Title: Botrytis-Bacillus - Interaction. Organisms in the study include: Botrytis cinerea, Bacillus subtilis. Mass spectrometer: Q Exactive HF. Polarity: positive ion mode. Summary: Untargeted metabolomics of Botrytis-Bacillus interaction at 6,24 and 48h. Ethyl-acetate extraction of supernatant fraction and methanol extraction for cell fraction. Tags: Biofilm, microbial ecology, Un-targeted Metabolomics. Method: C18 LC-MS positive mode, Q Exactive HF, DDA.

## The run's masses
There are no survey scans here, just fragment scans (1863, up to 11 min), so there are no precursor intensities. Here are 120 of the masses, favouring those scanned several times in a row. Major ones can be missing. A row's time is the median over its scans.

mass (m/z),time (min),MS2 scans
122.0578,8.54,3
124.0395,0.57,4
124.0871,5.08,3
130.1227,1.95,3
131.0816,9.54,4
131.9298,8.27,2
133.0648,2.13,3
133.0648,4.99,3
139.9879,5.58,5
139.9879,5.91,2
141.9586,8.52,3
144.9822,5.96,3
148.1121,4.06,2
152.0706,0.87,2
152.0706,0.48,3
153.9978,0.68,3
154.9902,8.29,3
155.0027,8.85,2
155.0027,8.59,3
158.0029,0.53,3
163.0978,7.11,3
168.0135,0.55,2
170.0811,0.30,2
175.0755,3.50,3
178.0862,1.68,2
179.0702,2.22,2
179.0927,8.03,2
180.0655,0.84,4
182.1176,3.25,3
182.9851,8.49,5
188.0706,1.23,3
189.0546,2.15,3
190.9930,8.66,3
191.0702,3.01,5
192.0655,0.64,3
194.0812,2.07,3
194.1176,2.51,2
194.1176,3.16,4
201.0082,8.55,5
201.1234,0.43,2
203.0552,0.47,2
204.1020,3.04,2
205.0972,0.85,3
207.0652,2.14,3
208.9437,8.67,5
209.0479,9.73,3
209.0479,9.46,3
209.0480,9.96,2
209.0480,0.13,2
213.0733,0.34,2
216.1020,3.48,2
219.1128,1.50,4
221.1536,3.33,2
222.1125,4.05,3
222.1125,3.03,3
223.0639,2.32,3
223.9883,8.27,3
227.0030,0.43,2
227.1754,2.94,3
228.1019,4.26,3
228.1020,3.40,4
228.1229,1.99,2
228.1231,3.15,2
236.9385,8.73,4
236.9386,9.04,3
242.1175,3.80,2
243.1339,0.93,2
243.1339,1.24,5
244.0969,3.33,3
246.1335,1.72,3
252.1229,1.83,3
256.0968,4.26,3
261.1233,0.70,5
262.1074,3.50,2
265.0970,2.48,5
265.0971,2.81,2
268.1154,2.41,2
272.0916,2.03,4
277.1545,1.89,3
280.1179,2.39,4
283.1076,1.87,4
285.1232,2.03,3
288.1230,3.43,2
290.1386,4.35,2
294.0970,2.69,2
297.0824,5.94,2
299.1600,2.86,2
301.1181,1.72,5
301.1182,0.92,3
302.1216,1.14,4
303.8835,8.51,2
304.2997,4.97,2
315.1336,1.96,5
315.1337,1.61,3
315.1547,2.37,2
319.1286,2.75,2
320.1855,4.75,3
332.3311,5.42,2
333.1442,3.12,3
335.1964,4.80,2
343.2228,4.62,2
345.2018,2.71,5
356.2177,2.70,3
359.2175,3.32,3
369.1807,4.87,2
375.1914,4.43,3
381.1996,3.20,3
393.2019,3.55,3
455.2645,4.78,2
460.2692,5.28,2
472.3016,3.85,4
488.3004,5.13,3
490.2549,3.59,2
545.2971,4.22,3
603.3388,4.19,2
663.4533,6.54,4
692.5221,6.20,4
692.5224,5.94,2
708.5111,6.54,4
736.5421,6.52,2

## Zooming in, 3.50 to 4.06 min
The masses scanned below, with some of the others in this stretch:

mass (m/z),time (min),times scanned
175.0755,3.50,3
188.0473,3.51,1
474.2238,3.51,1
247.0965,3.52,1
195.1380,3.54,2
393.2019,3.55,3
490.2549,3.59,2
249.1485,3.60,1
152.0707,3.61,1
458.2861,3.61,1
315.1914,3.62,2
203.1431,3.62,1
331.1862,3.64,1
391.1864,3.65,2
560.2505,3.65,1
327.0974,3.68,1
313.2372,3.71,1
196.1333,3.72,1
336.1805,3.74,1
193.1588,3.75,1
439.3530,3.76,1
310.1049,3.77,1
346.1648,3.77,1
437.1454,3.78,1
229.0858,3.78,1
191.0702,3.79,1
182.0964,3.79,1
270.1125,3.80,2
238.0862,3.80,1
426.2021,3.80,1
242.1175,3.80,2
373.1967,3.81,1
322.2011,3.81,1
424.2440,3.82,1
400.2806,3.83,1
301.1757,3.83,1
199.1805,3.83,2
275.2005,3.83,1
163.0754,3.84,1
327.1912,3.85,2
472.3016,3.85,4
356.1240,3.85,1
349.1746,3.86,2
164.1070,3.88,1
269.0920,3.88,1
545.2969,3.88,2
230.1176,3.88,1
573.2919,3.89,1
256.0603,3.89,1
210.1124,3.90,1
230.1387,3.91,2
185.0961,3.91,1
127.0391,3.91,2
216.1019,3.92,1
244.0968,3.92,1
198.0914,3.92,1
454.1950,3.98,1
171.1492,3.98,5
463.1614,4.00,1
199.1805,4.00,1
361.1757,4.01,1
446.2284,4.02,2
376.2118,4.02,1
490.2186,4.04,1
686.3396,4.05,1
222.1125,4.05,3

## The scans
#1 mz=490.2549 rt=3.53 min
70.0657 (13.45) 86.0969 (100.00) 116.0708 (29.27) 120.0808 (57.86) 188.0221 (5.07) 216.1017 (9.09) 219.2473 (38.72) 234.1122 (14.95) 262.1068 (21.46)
The ion is C25H36N3O7+.
Peak formulas, by exact mass:
  234.1122 C13H16NO3+
  216.1017 C13H14NO2+
  120.0808 C8H10N+
  116.0708 C5H10NO2+
  86.0969 C5H12N+
  70.0657 C4H8N+

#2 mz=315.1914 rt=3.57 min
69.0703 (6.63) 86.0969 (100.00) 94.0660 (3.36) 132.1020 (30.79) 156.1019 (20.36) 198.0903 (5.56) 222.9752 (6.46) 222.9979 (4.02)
C15H27N2O5+; most likely C15H26N2O5 as [M+H]+. No structure assigned. Likely class: Carboxylic acids and derivatives.
Peak formulas, by exact mass:
  156.1019 C8H14NO2+
  132.1020 C6H14NO2+
  86.0969 C5H12N+
  69.0703 C5H9+

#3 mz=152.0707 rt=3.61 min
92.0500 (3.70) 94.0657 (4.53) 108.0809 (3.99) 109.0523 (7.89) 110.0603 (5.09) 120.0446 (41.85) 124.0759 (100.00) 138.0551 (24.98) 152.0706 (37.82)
The ion is C8H10NO2+.
Peak formulas, by exact mass:
  152.0706 C8H10NO2+ (precursor)
  138.0551 C7H8NO2+
  124.0759 C7H10NO+
  120.0446 C7H6NO+
  110.0603 C6H8NO+
  94.0657 C6H8N+

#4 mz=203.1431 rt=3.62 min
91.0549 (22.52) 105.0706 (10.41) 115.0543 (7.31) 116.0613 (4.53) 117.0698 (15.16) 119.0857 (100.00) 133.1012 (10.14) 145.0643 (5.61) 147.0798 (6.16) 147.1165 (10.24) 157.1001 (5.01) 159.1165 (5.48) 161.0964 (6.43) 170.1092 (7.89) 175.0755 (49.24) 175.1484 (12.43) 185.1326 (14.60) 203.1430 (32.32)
The ion is C14H19O+. This scan alone may not settle the call.
Peak formulas, by exact mass:
  203.1430 C14H19O+ (precursor)
  185.1326 C14H17+
  175.1484 C13H19+
  161.0964 C11H13O+
  159.1165 C12H15+
  147.1165 C11H15+
  147.0798 C10H11O+
  145.0643 C10H9O+
  133.1012 C10H13+
  119.0857 C9H11+
  117.0698 C9H9+
  115.0543 C9H7+
  105.0706 C8H9+
  91.0549 C7H7+

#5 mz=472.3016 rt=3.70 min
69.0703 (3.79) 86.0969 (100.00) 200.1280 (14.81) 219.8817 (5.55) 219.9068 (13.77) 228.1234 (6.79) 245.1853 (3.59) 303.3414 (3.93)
C23H42N3O7+; most likely C23H41N3O7 as [M+H]+. No structure assigned.
Peak formulas, by exact mass:
  228.1234 C11H18NO4+
  200.1280 C10H18NO3+
  86.0969 C5H12N+

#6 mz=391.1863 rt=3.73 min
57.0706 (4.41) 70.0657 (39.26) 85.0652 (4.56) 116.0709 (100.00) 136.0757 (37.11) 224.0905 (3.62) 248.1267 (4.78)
C20H27N2O6+; most likely C20H26N2O6 as [M+H]+. No structure assigned.
Peak formulas, by exact mass:
  136.0757 C8H10NO+
  116.0709 C5H10NO2+
  85.0652 C5H9O+
  70.0657 C4H8N+
  57.0706 C4H9+
Ranked candidates for C20H26N2O6 [M+H]+:
  CC(C)CC(=O)C(=O)NC(Cc1ccc(O)cc1)C(=O)N1CCCC1C(=O)O (in silico) (0.14)
  CCC(C)C(=O)C(=O)NC(Cc1ccc(O)cc1)C(=O)N1CCCC1C(=O)O (in silico) (0.07)
  none of these (0.79)

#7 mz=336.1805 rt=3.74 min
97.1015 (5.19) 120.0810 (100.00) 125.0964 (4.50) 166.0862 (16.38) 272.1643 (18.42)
C18H26NO5+; most likely C18H25NO5 as [M+H]+. No structure assigned. Likely class: Carboxylic acids and derivatives.
Peak formulas, by exact mass:
  272.1643 C17H22NO2+
  166.0862 C9H12NO2+
  125.0964 C8H13O+
  120.0810 C8H10N+
  97.1015 C7H13+
Ranked candidates for C18H25NO5 [M+H]+:
  9-[[(1S)-1-carboxy-2-phenylethyl]amino]-9-oxononanoic acid, O=C(O)CCCCCCCC(=O)NC(Cc1ccccc1)C(=O)O (in silico) (0.21)
  none of these (0.79)

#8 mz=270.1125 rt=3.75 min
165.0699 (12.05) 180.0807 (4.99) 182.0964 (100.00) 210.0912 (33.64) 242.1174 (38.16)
C16H16NO3+; most likely C16H15NO3 as [M+H]+. No structure assigned.
Peak formulas, by exact mass:
  242.1174 C15H16NO2+
  210.0912 C14H12NO+
  182.0964 C13H12N+
  180.0807 C13H10N+
  165.0699 C13H9+

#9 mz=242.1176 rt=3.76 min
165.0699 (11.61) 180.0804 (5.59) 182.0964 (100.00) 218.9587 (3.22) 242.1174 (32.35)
The ion is C15H16NO2+.
Peak formulas, by exact mass:
  242.1174 C15H16NO2+ (precursor)
  182.0964 C13H12N+
  180.0804 C13H10N+
  165.0699 C13H9+

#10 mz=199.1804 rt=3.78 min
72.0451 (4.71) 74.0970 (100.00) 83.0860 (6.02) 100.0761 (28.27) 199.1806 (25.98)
C11H23N2O+; most likely C11H22N2O as [M+H]+. No structure assigned.
Peak formulas, by exact mass:
  199.1806 C11H23N2O+ (precursor)
  100.0761 C5H10NO+
  83.0860 C6H11+
  74.0970 C4H12N+
  72.0451 C3H6NO+
Ranked candidates for C11H22N2O [M+H]+:
  3-cyclohexyl-1,1-diethylurea, CCN(CC)C(=O)NC1CCCCC1 (0.20)
  none of these (0.80)

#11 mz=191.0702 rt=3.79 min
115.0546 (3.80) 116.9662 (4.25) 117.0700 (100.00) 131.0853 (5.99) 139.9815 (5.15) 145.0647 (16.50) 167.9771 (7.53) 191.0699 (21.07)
The ion is C11H11O3+.
Peak formulas, by exact mass:
  191.0699 C11H11O3+ (precursor)
  145.0647 C10H9O+
  117.0700 C9H9+

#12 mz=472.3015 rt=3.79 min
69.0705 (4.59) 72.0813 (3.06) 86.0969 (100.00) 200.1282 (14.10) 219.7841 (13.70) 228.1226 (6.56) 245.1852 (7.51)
The ion is C23H42N3O7+.
Peak formulas, by exact mass:
  228.1226 C11H18NO4+
  200.1282 C10H18NO3+
  86.0969 C5H12N+
  69.0705 C5H9+

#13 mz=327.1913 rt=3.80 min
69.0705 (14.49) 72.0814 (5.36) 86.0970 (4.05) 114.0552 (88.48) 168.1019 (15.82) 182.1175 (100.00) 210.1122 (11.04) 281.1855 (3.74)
C16H27N2O5+; most likely C16H26N2O5 as [M+H]+. No structure assigned.
Peak formulas, by exact mass:
  210.1122 C11H16NO3+
  182.1175 C10H16NO2+
  168.1019 C9H14NO2+
  114.0552 C5H8NO2+
  86.0970 C5H12N+
  72.0814 C4H10N+
  69.0705 C5H9+

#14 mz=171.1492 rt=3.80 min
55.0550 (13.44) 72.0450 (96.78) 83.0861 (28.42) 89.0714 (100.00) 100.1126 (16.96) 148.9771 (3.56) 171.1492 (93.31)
C9H19N2O+; most likely C9H18N2O as [M+H]+. No structure assigned.
Peak formulas, by exact mass:
  171.1492 C9H19N2O+ (precursor)
  100.1126 C6H14N+
  89.0714 C3H9N2O+
  83.0861 C6H11+
  72.0450 C3H6NO+
  55.0550 C4H7+
Ranked candidates for C9H18N2O [M+H]+:
  3-Cyclohexyl-1,1-dimethylurea, CN(C)C(=O)NC1CCCCC1 (0.28)
  none of these (0.72)

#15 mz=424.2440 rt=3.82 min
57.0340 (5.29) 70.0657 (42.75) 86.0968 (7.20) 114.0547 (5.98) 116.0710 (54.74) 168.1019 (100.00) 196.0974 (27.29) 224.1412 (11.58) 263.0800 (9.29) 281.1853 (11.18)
C21H34N3O6+; most likely C21H33N3O6 as [M+H]+. No structure assigned.
Peak formulas, by exact mass:
  224.1412 C13H20O3+•
  196.0974 C10H14NO3+
  168.1019 C9H14NO2+
  116.0710 C5H10NO2+
  114.0547 C5H8NO2+
  86.0968 C5H12N+
  70.0657 C4H8N+
  57.0340 C3H5O+

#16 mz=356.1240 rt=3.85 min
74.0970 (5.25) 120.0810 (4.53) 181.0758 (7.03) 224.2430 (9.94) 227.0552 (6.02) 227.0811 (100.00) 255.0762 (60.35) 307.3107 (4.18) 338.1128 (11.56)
C18H18N3O5+; most likely C18H17N3O5 as [M+H]+. No structure assigned.
Peak formulas, by exact mass:
  255.0762 C14H11N2O3+
  227.0811 C13H11N2O2+
  181.0758 C12H9N2+
  120.0810 C8H10N+
Ranked candidates for C18H17N3O5 [M+H]+:
  CC(=O)c1nc(C(=O)NC(C(=O)O)C(C)O)cc2c1[nH]c1ccccc12 (in silico) (0.21)
  none of these (0.79)

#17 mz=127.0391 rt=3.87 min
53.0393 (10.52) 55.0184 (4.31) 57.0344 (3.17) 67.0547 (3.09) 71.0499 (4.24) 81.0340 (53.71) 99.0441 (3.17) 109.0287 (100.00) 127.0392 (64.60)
The ion is C6H7O3+.
Peak formulas, by exact mass:
  127.0392 C6H7O3+ (precursor)
  109.0287 C6H5O2+
  81.0340 C5H5O+
  71.0499 C4H7O+
  55.0184 C3H3O+
  53.0393 C4H5+

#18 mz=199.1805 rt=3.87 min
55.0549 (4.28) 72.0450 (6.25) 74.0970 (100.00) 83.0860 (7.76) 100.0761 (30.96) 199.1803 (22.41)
C11H23N2O+; most likely C11H22N2O as [M+H]+. No structure assigned.
Peak formulas, by exact mass:
  199.1803 C11H23N2O+ (precursor)
  100.0761 C5H10NO+
  83.0860 C6H11+
  74.0970 C4H12N+
  72.0450 C3H6NO+
  55.0549 C4H7+
Ranked candidates for C11H22N2O [M+H]+:
  3-cyclohexyl-1,1-diethylurea, CCN(CC)C(=O)NC1CCCCC1 (0.20)
  none of these (0.80)

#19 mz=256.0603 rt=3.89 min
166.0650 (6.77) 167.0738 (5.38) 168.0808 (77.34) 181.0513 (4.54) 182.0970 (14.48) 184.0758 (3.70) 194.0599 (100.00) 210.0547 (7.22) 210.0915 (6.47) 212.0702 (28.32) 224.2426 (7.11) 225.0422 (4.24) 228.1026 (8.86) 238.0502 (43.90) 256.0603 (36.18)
C14H10NO4+; most likely C14H9NO4 as [M+H]+. No structure assigned.
Peak formulas, by exact mass:
  256.0603 C14H10NO4+ (precursor)
  238.0502 C14H8NO3+
  212.0702 C13H10NO2+
  210.0547 C13H8NO2+
  194.0599 C13H8NO+
  168.0808 C12H10N+
  166.0650 C12H8N+
Ranked candidates for C14H9NO4 [M+H]+:
  9H-carbazole-3,6-dicarboxylic acid, O=C(O)c1ccc2[nH]c3ccc(C(=O)O)cc3c2c1 (0.45)
  9H-carbazole-2,3-dicarboxylic acid, O=C(O)c1cc2[nH]c3ccccc3c2cc1C(=O)O (0.11)
  9H-carbazole-1,8-dicarboxylic acid, O=C(O)c1cccc2c1[nH]c1c(C(=O)O)cccc12 (0.10)
  9H-carbazole-2,7-dicarboxylic acid, O=C(O)c1ccc2c(c1)[nH]c1cc(C(=O)O)ccc12 (0.07)
  none of these (0.27)

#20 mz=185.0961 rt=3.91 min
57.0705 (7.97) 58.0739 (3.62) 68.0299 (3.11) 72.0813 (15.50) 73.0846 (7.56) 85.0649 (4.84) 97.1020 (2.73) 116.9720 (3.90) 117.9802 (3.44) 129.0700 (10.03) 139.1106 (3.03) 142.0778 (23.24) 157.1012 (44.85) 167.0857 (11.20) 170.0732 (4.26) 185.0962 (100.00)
The ion is C13H13O+.
Peak formulas, by exact mass:
  185.0962 C13H13O+ (precursor)
  167.0857 C13H11+
  157.1012 C12H13+
  142.0778 C11H10+•
  129.0700 C10H9+
  85.0649 C5H9O+

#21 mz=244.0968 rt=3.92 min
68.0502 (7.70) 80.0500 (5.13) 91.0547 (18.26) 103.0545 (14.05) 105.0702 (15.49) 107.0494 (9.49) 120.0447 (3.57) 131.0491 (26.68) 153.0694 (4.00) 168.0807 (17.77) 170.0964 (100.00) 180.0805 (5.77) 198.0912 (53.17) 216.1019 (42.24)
The ion is C14H14NO3+.
Peak formulas, by exact mass:
  216.1019 C13H14NO2+
  198.0912 C13H12NO+
  180.0805 C13H10N+
  170.0964 C12H12N+
  168.0807 C12H10N+
  153.0694 C12H9+
  131.0491 C9H7O+
  107.0494 C7H7O+
  105.0702 C8H9+
  103.0545 C8H7+
  91.0547 C7H7+
  80.0500 C5H6N+
  68.0502 C4H6N+

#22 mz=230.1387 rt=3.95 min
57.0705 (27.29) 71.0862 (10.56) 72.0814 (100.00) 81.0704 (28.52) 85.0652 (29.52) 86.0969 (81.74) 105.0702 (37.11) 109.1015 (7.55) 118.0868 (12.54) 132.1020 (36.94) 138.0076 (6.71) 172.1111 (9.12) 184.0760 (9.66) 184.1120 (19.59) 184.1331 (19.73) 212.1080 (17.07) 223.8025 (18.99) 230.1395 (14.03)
C11H20NO4+; most likely C11H19NO4 as [M+H]+. No structure assigned.
Peak formulas, by exact mass:
  230.1395 C11H20NO4+ (precursor)
  184.1331 C10H18NO2+
  132.1020 C6H14NO2+
  118.0868 C5H12NO2+
  109.1015 C8H13+
  105.0702 C8H9+
  86.0969 C5H12N+
  85.0652 C5H9O+
  81.0704 C6H9+
  72.0814 C4H10N+
  71.0862 C5H11+
  57.0705 C4H9+

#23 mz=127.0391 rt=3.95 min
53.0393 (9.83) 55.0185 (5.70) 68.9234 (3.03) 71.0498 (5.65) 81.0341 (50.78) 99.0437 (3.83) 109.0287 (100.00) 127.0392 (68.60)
The ion is C6H7O3+.
Peak formulas, by exact mass:
  127.0392 C6H7O3+ (precursor)
  109.0287 C6H5O2+
  81.0341 C5H5O+
  71.0498 C4H7O+
  55.0185 C3H3O+
  53.0393 C4H5+

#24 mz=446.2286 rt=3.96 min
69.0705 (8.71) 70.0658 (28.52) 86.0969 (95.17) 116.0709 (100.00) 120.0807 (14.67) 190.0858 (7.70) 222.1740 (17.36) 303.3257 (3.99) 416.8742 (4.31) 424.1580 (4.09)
C23H32N3O6+; most likely C23H31N3O6 as [M+H]+. No structure assigned.
Peak formulas, by exact mass:
  222.1740 C13H22N2O+•
  190.0858 C11H12NO2+
  120.0807 C8H10N+
  116.0709 C5H10NO2+
  86.0969 C5H12N+
  70.0658 C4H8N+
  69.0705 C5H9+

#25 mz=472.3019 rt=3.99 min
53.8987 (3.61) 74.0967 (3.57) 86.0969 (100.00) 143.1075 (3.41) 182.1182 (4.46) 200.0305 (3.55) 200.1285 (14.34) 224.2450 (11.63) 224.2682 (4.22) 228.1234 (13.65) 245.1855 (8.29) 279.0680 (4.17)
C23H42N3O7+; most likely C23H41N3O7 as [M+H]+. No structure assigned.
Peak formulas, by exact mass:
  245.1855 C12H25N2O3+
  228.1234 C11H18NO4+
  200.1285 C10H18NO3+
  182.1182 C10H16NO2+
  86.0969 C5H12N+

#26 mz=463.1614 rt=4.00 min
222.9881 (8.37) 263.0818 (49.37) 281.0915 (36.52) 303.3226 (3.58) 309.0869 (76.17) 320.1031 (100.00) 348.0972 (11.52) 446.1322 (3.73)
C24H23N4O6+; most likely C24H22N4O6 as [M+H]+. No structure assigned.
Peak formulas, by exact mass:
  320.1031 C18H14N3O3+
  309.0869 C17H13N2O4+
  263.0818 C16H11N2O2+
Ranked candidates for C24H22N4O6 [M+H]+:
  O=C(NCC(=O)N1CCCC1C(=O)O)c1cc2c([nH]c3ccccc32)c(-c2ccc(CO)o2)n1 (in silico) (0.20)
  none of these (0.80)

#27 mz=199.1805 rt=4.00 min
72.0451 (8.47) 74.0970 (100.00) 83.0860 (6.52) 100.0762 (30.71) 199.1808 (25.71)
C11H23N2O+; most likely C11H22N2O as [M+H]+. No structure assigned.
Peak formulas, by exact mass:
  199.1808 C11H23N2O+ (precursor)
  100.0762 C5H10NO+
  83.0860 C6H11+
  74.0970 C4H12N+
  72.0451 C3H6NO+
Ranked candidates for C11H22N2O [M+H]+:
  3-cyclohexyl-1,1-diethylurea, CCN(CC)C(=O)NC1CCCCC1 (0.20)
  none of these (0.80)

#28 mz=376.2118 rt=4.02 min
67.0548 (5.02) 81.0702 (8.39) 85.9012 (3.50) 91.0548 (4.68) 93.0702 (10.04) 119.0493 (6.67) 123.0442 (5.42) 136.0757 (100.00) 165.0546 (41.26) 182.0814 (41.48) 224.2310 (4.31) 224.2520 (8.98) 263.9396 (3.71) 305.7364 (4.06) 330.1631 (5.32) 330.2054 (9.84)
C21H30NO5+; most likely C21H29NO5 as [M+H]+. No structure assigned.
Peak formulas, by exact mass:
  182.0814 C9H12NO3+
  165.0546 C9H9O3+
  136.0757 C8H10NO+
  123.0442 C7H7O2+
  119.0493 C8H7O+
  93.0702 C7H9+
  91.0548 C7H7+
  81.0702 C6H9+
  67.0548 C5H7+

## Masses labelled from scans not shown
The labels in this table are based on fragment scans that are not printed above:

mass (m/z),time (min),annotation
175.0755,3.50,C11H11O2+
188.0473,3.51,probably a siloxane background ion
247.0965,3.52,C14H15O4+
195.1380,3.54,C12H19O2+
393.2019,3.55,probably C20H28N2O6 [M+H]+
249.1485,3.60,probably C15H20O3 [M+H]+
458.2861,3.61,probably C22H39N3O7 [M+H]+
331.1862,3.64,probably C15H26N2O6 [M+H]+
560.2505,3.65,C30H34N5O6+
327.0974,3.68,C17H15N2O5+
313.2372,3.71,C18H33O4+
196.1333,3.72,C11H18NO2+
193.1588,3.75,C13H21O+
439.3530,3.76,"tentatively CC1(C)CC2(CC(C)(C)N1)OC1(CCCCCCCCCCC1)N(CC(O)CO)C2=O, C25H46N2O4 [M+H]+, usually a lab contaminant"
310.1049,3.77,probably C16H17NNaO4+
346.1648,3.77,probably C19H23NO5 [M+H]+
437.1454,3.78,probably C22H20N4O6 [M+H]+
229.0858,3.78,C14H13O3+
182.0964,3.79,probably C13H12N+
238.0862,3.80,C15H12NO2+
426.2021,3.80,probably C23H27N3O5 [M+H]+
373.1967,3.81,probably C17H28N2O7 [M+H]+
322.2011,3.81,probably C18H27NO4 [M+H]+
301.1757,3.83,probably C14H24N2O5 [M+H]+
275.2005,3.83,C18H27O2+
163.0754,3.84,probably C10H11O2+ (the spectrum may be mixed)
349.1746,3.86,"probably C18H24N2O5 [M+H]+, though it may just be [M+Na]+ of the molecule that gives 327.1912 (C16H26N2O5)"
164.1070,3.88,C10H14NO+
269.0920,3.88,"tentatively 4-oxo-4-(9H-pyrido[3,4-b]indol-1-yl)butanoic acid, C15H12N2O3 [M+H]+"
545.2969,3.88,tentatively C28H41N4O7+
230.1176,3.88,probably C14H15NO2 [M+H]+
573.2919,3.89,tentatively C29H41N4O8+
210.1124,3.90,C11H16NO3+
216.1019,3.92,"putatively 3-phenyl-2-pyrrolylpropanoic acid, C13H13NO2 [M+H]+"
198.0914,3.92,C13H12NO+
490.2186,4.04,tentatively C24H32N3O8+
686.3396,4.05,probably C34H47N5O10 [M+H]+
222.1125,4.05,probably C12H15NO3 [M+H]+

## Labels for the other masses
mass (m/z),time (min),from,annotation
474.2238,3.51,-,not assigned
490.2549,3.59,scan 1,C25H36N3O7+
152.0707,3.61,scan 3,C8H10NO2+
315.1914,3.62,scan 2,probably C15H26N2O5 [M+H]+
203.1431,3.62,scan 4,probably C14H19O+
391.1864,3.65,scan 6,probably C20H26N2O6 [M+H]+
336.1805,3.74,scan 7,probably C18H25NO5 [M+H]+
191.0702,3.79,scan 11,C11H11O3+
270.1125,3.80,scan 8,probably C16H15NO3 [M+H]+
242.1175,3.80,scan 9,C15H16NO2+
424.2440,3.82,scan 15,probably C21H33N3O6 [M+H]+
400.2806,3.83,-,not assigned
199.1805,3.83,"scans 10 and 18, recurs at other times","probably C11H22N2O [M+H]+ (perhaps background, or a peak's tail)"
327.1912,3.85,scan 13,probably C16H26N2O5 [M+H]+
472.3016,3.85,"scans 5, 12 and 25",probably C23H41N3O7 [M+H]+
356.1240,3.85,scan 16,probably C18H17N3O5 [M+H]+
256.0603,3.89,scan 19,probably C14H9NO4 [M+H]+
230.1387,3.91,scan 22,probably C11H19NO4 [M+H]+
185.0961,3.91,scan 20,C13H13O+
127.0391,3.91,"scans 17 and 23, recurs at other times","C6H7O3+ (perhaps background, or a peak's tail)"
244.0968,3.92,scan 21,C14H14NO3+
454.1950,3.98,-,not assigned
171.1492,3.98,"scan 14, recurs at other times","probably C9H18N2O [M+H]+ (perhaps background, or a peak's tail)"
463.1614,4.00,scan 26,probably C24H22N4O6 [M+H]+
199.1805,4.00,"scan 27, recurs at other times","probably C11H22N2O [M+H]+ (perhaps background, or a peak's tail)"
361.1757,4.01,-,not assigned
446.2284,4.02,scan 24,probably C23H31N3O6 [M+H]+
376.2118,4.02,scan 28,probably C21H29NO5 [M+H]+